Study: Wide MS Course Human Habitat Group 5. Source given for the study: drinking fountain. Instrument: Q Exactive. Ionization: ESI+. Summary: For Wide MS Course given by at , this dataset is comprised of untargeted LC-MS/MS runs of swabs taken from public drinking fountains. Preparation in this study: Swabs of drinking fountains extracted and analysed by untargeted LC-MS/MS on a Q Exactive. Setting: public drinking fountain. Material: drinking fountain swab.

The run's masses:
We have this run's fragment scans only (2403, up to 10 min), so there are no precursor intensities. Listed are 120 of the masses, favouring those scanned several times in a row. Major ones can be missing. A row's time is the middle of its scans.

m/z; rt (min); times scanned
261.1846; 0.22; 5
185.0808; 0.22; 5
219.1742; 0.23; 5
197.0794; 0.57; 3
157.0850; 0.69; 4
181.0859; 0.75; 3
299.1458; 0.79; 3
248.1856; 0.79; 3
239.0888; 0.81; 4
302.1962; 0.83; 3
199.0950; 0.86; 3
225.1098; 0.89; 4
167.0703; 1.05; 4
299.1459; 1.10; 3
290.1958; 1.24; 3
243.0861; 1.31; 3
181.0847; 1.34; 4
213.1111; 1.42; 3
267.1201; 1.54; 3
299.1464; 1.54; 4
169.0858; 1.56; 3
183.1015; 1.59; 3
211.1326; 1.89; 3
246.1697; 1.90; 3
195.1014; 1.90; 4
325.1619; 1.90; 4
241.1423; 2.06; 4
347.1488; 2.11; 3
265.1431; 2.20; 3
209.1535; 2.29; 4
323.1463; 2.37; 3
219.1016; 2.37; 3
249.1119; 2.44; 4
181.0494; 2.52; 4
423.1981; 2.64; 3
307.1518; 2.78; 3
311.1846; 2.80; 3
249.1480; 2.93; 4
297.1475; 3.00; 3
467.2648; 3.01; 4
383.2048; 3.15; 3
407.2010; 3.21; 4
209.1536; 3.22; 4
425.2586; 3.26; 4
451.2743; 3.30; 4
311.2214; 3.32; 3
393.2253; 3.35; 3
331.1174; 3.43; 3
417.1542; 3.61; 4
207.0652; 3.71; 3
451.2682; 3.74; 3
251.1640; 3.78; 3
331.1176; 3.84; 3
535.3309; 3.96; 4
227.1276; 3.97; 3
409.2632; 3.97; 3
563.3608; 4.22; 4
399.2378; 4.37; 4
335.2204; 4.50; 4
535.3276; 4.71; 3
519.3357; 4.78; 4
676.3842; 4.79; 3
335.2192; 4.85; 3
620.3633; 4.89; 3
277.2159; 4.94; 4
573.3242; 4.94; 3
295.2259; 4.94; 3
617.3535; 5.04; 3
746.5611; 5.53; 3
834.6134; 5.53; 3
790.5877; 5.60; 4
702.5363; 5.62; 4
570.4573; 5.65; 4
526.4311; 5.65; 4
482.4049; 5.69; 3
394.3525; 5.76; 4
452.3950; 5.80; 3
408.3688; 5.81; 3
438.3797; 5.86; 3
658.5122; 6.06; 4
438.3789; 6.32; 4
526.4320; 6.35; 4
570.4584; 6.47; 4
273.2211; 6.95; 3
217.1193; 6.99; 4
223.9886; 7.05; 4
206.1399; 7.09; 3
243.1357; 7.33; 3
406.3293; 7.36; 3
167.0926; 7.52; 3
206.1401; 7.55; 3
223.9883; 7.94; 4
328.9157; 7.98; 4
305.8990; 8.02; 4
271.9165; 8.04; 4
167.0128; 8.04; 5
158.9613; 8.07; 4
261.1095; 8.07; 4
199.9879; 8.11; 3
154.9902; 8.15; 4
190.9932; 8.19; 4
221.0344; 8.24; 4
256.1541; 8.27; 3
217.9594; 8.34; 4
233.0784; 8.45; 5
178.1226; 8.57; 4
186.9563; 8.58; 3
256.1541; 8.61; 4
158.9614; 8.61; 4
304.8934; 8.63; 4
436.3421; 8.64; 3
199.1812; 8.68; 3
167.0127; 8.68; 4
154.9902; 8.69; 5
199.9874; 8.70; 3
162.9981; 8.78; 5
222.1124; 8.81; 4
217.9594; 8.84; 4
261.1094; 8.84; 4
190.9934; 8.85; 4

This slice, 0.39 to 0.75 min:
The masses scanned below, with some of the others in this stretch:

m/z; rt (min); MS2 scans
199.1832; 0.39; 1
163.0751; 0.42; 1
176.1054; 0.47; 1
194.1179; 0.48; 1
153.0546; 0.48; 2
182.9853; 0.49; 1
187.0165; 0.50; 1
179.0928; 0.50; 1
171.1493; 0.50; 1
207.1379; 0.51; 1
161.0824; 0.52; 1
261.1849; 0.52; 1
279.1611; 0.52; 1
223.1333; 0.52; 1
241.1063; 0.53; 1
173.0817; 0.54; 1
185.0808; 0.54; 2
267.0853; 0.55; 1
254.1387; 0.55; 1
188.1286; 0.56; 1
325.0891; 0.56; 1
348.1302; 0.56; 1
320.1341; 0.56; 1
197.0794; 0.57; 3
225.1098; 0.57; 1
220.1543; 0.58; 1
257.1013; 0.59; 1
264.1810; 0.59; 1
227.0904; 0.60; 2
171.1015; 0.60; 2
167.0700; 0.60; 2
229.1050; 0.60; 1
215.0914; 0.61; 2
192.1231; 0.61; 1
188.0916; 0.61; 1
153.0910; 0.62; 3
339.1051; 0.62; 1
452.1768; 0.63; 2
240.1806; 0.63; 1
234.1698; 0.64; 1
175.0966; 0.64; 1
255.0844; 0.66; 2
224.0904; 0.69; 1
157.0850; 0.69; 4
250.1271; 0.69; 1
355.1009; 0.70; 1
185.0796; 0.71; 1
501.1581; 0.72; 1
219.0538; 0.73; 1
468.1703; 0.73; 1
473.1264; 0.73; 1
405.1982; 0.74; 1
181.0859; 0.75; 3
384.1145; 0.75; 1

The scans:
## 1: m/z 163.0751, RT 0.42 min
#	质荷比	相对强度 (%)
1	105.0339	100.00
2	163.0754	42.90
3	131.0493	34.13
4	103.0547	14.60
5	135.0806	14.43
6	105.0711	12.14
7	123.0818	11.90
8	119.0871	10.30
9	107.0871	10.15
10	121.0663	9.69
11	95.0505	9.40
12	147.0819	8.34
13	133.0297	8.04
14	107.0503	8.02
Ion formula probably C10H11O2+. This spectrum alone may not be enough to confirm it.
Peak formulas, by exact mass: 163.0754 precursor; 131.0493 C9H7O+ (loss of CH4O); 105.0339 C7H5O+ (loss of C3H6O); 103.0547 C8H7+ (loss of C2H4O2)
Ranked candidates for C10H10O2 [M+H]+: 13% Allyl benzoate, C=CCOC(=O)c1ccccc1; 87% something else

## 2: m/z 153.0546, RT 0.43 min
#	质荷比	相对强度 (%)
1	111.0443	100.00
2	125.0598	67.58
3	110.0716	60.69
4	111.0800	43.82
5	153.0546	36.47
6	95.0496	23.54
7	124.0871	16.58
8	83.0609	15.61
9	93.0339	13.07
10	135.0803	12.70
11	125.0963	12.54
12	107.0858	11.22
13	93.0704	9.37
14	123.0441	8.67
Likely formula C8H8O3 ([M+H]+, ion C8H9O3+).
Peak formulas, by exact mass: 153.0546 precursor; 125.0598 C7H9O2+ (loss of CO); 123.0441 C7H7O2+ (loss of CH2O); 111.0443 C6H7O2+ (loss of C2H2O); 95.0496 C6H7O+ (loss of C2H2O2); 93.0339 C6H5O+ (loss of C2H4O2)
Ranked candidates for C8H8O3 [M+H]+: 12% Vanillin, COc1cc(C=O)ccc1O; 88% something else

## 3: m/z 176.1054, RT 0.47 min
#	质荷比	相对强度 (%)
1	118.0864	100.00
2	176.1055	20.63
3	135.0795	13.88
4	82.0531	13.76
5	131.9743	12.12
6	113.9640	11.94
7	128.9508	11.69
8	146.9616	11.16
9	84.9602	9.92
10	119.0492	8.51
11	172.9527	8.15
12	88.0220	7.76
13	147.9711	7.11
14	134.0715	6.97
Fragments with one fitting formula: 134.0715 C7H8N3+. Formula: undetermined. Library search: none.

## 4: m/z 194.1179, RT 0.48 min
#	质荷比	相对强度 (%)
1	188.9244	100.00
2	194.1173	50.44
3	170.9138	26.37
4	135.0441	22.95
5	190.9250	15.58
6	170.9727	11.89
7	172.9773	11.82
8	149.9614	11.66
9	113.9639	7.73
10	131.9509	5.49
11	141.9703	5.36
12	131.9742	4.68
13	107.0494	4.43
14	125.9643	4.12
Composition C11H16NO2+; not identified further. This scan alone may not settle the call. Some main peaks are unassigned, so the spectrum may be mixed.

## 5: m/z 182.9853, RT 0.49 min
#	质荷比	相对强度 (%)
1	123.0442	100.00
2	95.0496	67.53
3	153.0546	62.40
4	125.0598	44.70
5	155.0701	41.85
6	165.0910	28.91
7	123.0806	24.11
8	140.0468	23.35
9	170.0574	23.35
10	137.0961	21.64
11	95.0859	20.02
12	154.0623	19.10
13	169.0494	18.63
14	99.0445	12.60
Reads as inorganic or metal-containing ion. This scan alone may not settle the call.

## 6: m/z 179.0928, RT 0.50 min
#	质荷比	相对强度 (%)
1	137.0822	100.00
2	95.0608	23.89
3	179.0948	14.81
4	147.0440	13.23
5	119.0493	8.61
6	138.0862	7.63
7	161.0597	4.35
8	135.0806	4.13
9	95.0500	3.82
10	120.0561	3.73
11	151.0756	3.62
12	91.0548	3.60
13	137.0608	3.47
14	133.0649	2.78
Ion formula probably C8H11N4O+. This scan alone may not settle the call.
Peak formulas, by exact mass: 179.0948 precursor; 137.0822 C6H9N4+ (loss of C2H2O); 95.0608 C5H7N2+ (loss of C3H4N2O)

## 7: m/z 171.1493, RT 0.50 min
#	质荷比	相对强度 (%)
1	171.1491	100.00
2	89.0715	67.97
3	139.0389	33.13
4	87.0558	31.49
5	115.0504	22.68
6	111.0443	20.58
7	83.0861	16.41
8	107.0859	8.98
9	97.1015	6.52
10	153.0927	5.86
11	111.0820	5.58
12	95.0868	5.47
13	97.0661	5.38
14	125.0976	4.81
Likely formula C9H18N2O ([M+H]+, ion C9H19N2O+).
Peak formulas, by exact mass: 171.1491 precursor; 107.0859 C8H11+; 97.1015 C7H13+ (loss of C2H6N2O); 89.0715 C3H9N2O+ (loss of C6H10); 87.0558 C3H7N2O+ (loss of C6H12); 83.0861 C6H11+ (loss of C3H8N2O)
Ranked candidates for C9H18N2O [M+H]+: 24% 3-Cyclohexyl-1,1-dimethylurea, CN(C)C(=O)NC1CCCCC1; 5% 1-Cyclohexyl-3-ethylurea, CCNC(=O)NC1CCCCC1; 71% something else

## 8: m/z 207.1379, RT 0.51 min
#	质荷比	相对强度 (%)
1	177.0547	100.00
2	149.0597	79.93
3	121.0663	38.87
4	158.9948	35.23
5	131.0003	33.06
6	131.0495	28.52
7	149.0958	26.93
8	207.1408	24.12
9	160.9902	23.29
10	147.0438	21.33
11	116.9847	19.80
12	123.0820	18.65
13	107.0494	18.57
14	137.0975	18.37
Ion formula probably C13H19O2+. Some main peaks are unassigned, so the spectrum may be mixed.

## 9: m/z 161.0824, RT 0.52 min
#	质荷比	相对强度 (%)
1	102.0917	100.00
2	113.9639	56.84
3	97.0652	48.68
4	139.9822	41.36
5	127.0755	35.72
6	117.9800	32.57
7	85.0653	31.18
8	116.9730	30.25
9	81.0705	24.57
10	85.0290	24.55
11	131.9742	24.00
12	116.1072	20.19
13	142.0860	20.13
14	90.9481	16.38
Ion formula probably C8H9N4+. This scan alone may not settle the call. Some main peaks are unassigned, so the spectrum may be mixed.

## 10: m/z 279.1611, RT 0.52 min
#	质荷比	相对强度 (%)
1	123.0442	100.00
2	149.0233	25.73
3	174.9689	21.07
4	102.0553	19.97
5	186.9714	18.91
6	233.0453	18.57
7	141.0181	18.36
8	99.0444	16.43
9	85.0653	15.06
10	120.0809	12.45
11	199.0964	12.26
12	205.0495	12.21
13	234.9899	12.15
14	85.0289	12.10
Fragments with one fitting formula: 123.0442 C7H7O2+, 120.0809 C8H10N+, 99.0444 C5H7O2+, 85.0653 C5H9O+, 85.0289 C4H5O2+. Formula: undetermined. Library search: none.

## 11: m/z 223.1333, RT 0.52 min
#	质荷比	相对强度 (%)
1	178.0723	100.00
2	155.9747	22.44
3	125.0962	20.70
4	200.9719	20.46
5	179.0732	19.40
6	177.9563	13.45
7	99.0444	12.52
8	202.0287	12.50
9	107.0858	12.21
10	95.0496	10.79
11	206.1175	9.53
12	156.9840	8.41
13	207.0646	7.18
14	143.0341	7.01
Fragments with one fitting formula: 107.0858 C8H11+, 99.0444 C5H7O2+, 95.0496 C6H7O+. Formula: undetermined. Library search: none.

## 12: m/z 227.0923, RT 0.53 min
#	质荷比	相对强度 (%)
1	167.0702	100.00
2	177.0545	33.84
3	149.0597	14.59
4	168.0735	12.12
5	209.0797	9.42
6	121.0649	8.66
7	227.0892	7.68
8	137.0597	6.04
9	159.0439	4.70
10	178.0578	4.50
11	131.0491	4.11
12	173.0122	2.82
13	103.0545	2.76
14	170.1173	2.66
Likely formula C11H14O5 ([M+H]+, ion C11H15O5+).
Peak formulas, by exact mass: 227.0892 precursor; 177.0545 C10H9O3+; 167.0702 C9H11O3+ (loss of C2H4O2); 159.0439 C10H7O2+; 149.0597 C9H9O2+ (loss of C2H6O3); 137.0597 C8H9O2+ (loss of C3H6O3); 131.0491 C9H7O+; 121.0649 C8H9O+

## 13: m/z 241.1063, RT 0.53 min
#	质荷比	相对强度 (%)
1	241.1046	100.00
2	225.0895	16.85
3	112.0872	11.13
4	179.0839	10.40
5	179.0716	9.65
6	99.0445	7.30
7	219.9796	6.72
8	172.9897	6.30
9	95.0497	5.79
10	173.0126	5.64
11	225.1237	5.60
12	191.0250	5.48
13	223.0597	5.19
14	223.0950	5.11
Precursor loses H2O to 223.0950, C6H10O4 to 95.0497. Fragments with one fitting formula: 112.0872 C5H10N3+, 99.0445 C5H7O2+, 95.0497 C6H7O+. Formula: undetermined. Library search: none.

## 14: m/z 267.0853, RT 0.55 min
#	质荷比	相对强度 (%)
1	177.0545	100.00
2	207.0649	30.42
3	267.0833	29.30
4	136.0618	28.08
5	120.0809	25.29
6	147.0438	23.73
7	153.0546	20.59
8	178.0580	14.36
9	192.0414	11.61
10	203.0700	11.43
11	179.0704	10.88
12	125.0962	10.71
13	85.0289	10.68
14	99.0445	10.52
Precursor loses C2H4O2 to 207.0649, CH2O2 + H2O to 203.0700. Formula candidates: C13H15O6+, score 0.80. Under C13H15O6+: fragment formulas: 207.0649 C11H11O4+, 203.0700 C12H11O3+, 179.0704 C10H11O3+, 177.0545 C10H9O3+, 153.0546 C8H9O3+, 147.0438 C9H7O2+, 99.0445 C5H7O2+, 85.0289 C4H5O2+. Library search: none.

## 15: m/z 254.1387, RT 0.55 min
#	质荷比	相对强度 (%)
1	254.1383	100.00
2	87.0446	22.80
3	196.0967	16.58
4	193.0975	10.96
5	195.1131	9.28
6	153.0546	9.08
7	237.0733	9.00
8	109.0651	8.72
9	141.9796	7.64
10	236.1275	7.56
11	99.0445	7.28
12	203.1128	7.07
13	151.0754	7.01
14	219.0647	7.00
Precursor loses H2O to 236.1275. Fragments with one fitting formula: 153.0546 C8H9O3+, 109.0651 C7H9O+, 99.0445 C5H7O2+, 87.0446 C4H7O2+. Formula: undetermined. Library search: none.

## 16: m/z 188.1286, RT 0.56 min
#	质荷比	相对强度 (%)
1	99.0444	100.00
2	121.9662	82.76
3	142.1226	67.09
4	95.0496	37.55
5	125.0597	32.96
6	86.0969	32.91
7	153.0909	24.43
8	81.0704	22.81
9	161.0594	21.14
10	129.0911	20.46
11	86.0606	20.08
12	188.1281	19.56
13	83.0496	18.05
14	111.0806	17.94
Likely formula C9H17NO3 ([M+H]+, ion C9H18NO3+).
Peak formulas, by exact mass: 188.1281 precursor; 142.1226 C8H16NO+ (loss of CH2O2); 129.0911 C7H13O2+ (loss of C2H5NO); 125.0597 C7H9O2+; 111.0806 C7H11O+ (loss of C2H7NO2); 99.0444 C5H7O2+ (loss of C4H11NO); 95.0496 C6H7O+; 86.0969 C5H12N+; 86.0606 C4H8NO+; 83.0496 C5H7O+; 81.0704 C6H9+

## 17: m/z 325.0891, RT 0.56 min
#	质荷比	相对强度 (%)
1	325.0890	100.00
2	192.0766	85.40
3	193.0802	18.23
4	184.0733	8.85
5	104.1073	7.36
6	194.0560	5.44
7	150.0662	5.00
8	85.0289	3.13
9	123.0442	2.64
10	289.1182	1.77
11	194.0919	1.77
Ion formula probably C13H18NaO8+.

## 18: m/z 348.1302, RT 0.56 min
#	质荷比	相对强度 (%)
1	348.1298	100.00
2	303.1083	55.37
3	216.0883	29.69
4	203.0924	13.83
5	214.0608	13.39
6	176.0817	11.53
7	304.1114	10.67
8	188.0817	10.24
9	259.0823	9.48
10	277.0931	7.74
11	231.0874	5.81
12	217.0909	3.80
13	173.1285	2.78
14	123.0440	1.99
[M+H]+ of C15H17N5O5: Kinetin Riboside, OCC1OC(n2cnc3c(NCc4ccco4)ncnc32)C(O)C1O, or an isomer much like it.
Peak formulas, by exact mass: 348.1298 precursor; 303.1083 C14H15N4O4+ (loss of CH3NO); 277.0931 C12H13N4O4+ (loss of C3H5NO); 259.0823 C12H11N4O3+ (loss of C3H7NO2); 231.0874 C11H11N4O2+; 216.0883 C10H10N5O+; 214.0608 C11H8N3O2+; 203.0924 C10H11N4O+; 188.0817 C10H10N3O+; 176.0817 C9H10N3O+
Ranked candidates for C15H17N5O5 [M+H]+: 48% Kinetin Riboside, OCC1OC(n2cnc3c(NCc4ccco4)ncnc32)C(O)C1O; 6% CC#Cc1nc(N)c2c(C(N)=O)cn(C3OC(CO)C(O)C3O)c2n1; 46% something else

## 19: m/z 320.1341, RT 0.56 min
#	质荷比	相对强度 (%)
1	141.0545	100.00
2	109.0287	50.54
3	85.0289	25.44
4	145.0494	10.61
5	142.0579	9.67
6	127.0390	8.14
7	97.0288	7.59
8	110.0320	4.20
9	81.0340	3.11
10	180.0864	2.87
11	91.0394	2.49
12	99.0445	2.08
Composition C13H22NO8+; not identified further. Class: Organooxygen compounds.
Peak formulas, by exact mass: 145.0494 C6H9O4+; 141.0545 C7H9O3+; 127.0390 C6H7O3+; 109.0287 C6H5O2+; 97.0288 C5H5O2+; 85.0289 C4H5O2+

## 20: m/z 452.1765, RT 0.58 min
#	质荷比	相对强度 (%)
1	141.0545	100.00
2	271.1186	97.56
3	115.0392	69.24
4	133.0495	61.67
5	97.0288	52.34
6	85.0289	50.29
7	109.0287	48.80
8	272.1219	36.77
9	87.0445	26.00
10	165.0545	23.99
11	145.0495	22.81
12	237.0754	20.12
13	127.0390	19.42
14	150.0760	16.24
Likely formula C18H26O12 ([M+NH4]+, ion C18H30NO12+).
Peak formulas, by exact mass: 271.1186 C13H19O6+; 237.0754 C12H13O5+; 165.0545 C9H9O3+; 150.0760 C5H12NO4+; 145.0495 C6H9O4+; 141.0545 C7H9O3+; 133.0495 C5H9O4+; 127.0390 C6H7O3+; 115.0392 C5H7O3+; 109.0287 C6H5O2+; 97.0288 C5H5O2+; 87.0445 C4H7O2+; 85.0289 C4H5O2+

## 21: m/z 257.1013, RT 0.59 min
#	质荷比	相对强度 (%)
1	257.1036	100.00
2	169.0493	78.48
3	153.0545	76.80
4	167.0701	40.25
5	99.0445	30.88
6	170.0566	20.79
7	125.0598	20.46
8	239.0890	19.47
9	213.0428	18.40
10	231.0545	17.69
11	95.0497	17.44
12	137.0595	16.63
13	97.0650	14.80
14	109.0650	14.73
Precursor loses C5H8O4 to 125.0598, C6H10O5 to 95.0497. Fragments with one fitting formula: 153.0545 C8H9O3+, 125.0598 C7H9O2+, 109.0650 C7H9O+, 99.0445 C5H7O2+, 97.0650 C6H9O+, 95.0497 C6H7O+. Formula: undetermined. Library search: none.

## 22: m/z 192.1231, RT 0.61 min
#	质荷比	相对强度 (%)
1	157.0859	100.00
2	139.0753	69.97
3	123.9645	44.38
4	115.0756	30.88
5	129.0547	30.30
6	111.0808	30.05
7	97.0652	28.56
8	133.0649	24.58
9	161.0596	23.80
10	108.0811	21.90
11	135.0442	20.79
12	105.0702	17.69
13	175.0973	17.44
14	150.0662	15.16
Composition C8H18NO4+; not identified further.
Peak formulas, by exact mass: 175.0973 C8H15O4+ (loss of NH3); 157.0859 C8H13O3+ (loss of H2O + NH3); 139.0753 C8H11O2+ (loss of 2 H2O + NH3); 129.0547 C6H9O3+; 115.0756 C6H11O2+ (loss of C2H7NO2); 111.0808 C7H11O+; 97.0652 C6H9O+

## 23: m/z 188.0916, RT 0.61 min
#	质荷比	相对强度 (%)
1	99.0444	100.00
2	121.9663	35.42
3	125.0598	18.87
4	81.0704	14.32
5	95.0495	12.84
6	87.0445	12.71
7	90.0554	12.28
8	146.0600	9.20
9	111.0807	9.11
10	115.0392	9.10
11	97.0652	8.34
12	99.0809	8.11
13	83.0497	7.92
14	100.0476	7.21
[M+H]+ of C8H13NO4; best candidate, uncertain: 2-(4-oxopentanoylamino)propanoic acid, CC(=O)CCC(=O)NC(C)C(=O)O.
Peak formulas, by exact mass: 125.0598 C7H9O2+ (loss of CH5NO2); 115.0392 C5H7O3+ (loss of C3H7NO); 111.0807 C7H11O+ (loss of CH3NO3); 99.0809 C6H11O+ (loss of C2H3NO3); 99.0444 C5H7O2+ (loss of C3H7NO2); 97.0652 C6H9O+ (loss of C2H5NO3); 95.0495 C6H7O+ (loss of C2H7NO3); 90.0554 C3H8NO2+ (loss of C5H6O2); 87.0445 C4H7O2+; 83.0497 C5H7O+; 81.0704 C6H9+
Ranked candidates for C8H13NO4 [M+H]+: 56% 2-(4-oxopentanoylamino)propanoic acid, CC(=O)CCC(=O)NC(C)C(=O)O; 44% something else

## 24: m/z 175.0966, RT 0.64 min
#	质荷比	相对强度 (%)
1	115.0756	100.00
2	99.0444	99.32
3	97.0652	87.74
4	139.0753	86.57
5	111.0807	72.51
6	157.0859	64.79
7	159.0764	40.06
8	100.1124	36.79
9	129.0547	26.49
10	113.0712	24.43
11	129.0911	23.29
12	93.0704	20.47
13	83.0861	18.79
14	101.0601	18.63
Composition C8H15O4+; not identified further.
Peak formulas, by exact mass: 157.0859 C8H13O3+ (loss of H2O); 139.0753 C8H11O2+ (loss of 2 H2O); 129.0911 C7H13O2+ (loss of CH2O2); 129.0547 C6H9O3+ (loss of C2H6O); 115.0756 C6H11O2+ (loss of C2H4O2); 111.0807 C7H11O+ (loss of CH2O2 + H2O); 101.0601 C5H9O2+ (loss of C3H6O2); 99.0444 C5H7O2+ (loss of C3H8O2); 97.0652 C6H9O+ (loss of C2H6O3); 93.0704 C7H9+; 83.0861 C6H11+ (loss of C2H4O4)

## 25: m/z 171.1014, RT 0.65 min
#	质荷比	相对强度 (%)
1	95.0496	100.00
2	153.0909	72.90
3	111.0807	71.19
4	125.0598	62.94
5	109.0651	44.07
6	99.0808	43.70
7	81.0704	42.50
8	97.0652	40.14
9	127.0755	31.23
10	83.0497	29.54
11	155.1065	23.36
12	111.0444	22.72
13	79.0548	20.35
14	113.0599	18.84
Composition C9H15O3+; not identified further.
Peak formulas, by exact mass: 127.0755 C7H11O2+ (loss of C2H4O); 125.0598 C7H9O2+ (loss of C2H6O); 113.0599 C6H9O2+ (loss of C3H6O); 111.0807 C7H11O+ (loss of C2H4O2); 111.0444 C6H7O2+ (loss of C3H8O); 109.0651 C7H9O+ (loss of C2H6O2); 99.0808 C6H11O+ (loss of C3H4O2); 97.0652 C6H9O+ (loss of C3H6O2); 95.0496 C6H7O+ (loss of C3H8O2); 83.0497 C5H7O+ (loss of C4H8O2); 81.0704 C6H9+ (loss of C3H6O3); 79.0548 C6H7+ (loss of C3H8O3)

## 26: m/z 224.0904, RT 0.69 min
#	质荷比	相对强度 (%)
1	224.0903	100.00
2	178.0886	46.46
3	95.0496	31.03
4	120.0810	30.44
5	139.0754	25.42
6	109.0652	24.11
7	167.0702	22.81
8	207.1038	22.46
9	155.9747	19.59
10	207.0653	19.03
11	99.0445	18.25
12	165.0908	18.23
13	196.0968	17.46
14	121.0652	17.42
Fragments with one fitting formula: 121.0652 C8H9O+, 120.0810 C8H10N+, 109.0652 C7H9O+, 99.0445 C5H7O2+, 95.0496 C6H7O+. Formula: undetermined. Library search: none.

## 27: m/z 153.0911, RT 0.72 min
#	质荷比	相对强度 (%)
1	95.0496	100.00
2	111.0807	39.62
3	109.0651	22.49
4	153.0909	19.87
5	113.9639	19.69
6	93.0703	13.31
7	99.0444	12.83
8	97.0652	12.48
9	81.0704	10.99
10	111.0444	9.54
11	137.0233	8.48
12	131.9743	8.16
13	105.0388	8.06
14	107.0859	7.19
Composition C9H13O2+; not identified further.
Peak formulas, by exact mass: 111.0807 C7H11O+ (loss of C2H2O); 111.0444 C6H7O2+ (loss of C3H6); 109.0651 C7H9O+ (loss of C2H4O); 107.0859 C8H11+ (loss of CH2O2); 99.0444 C5H7O2+ (loss of C4H6); 97.0652 C6H9O+ (loss of C3H4O); 95.0496 C6H7O+ (loss of C3H6O); 93.0703 C7H9+ (loss of C2H4O2); 81.0704 C6H9+ (loss of C3H4O2)

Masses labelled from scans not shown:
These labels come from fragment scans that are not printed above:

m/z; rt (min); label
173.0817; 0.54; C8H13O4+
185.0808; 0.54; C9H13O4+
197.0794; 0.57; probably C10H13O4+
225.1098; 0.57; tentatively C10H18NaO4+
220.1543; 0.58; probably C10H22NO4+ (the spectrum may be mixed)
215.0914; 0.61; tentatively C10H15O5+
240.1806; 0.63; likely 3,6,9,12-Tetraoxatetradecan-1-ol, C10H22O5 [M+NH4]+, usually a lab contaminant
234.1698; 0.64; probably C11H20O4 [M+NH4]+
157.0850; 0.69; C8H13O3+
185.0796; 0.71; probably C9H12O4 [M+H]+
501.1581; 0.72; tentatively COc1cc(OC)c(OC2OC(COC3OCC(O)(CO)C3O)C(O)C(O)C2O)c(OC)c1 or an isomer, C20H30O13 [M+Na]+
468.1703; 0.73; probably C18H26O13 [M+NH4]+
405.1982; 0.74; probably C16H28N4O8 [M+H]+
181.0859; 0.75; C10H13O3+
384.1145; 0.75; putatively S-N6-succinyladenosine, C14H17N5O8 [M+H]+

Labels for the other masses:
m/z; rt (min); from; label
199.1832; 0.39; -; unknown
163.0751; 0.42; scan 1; tentatively C10H11O2+
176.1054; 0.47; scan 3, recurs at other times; unknown (perhaps background, or a peak's tail)
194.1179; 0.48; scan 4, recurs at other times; probably C11H16NO2+ (the spectrum may be mixed) (perhaps background, or a peak's tail)
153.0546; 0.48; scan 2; probably C8H8O3 [M+H]+
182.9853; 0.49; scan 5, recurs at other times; probably an inorganic or metal-containing ion (perhaps background, or a peak's tail)
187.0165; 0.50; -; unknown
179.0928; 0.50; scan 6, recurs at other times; tentatively C8H11N4O+ (perhaps background, or a peak's tail)
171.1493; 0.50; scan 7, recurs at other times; probably C9H18N2O [M+H]+ (perhaps background, or a peak's tail)
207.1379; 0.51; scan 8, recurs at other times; tentatively C13H19O2+ (the spectrum may be mixed) (perhaps background, or a peak's tail)
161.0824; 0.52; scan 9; tentatively C8H9N4+ (the spectrum may be mixed)
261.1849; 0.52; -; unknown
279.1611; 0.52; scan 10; unknown
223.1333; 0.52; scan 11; unknown
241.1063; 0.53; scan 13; unknown
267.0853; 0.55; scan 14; unknown
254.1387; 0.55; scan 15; unknown
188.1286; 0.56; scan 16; probably C9H17NO3 [M+H]+
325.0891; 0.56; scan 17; tentatively C13H18NaO8+
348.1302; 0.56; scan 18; Kinetin Riboside or an isomer, C15H17N5O5 [M+H]+
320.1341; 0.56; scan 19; C13H22NO8+
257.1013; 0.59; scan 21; unknown
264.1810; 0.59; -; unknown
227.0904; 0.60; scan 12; probably C11H14O5 [M+H]+
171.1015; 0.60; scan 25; C9H15O3+
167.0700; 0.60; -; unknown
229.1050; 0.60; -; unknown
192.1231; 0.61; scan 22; C8H18NO4+
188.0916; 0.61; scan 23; tentatively 2-(4-oxopentanoylamino)propanoic acid, C8H13NO4 [M+H]+
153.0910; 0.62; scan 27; C9H13O2+
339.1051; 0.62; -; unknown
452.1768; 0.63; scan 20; probably C18H26O12 [M+NH4]+
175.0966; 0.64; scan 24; C8H15O4+
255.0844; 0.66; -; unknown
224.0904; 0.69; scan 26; unknown
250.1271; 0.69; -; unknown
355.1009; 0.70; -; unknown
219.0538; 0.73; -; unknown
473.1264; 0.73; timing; probably [M+Na]+ of the molecule that gives 468.1703 (C18H26O13)

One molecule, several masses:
- At 0.73 min, 2 masses probably come from one molecule, C18H26O13: 468.1703 [M+NH4]+ and 473.1264 [M+Na]+.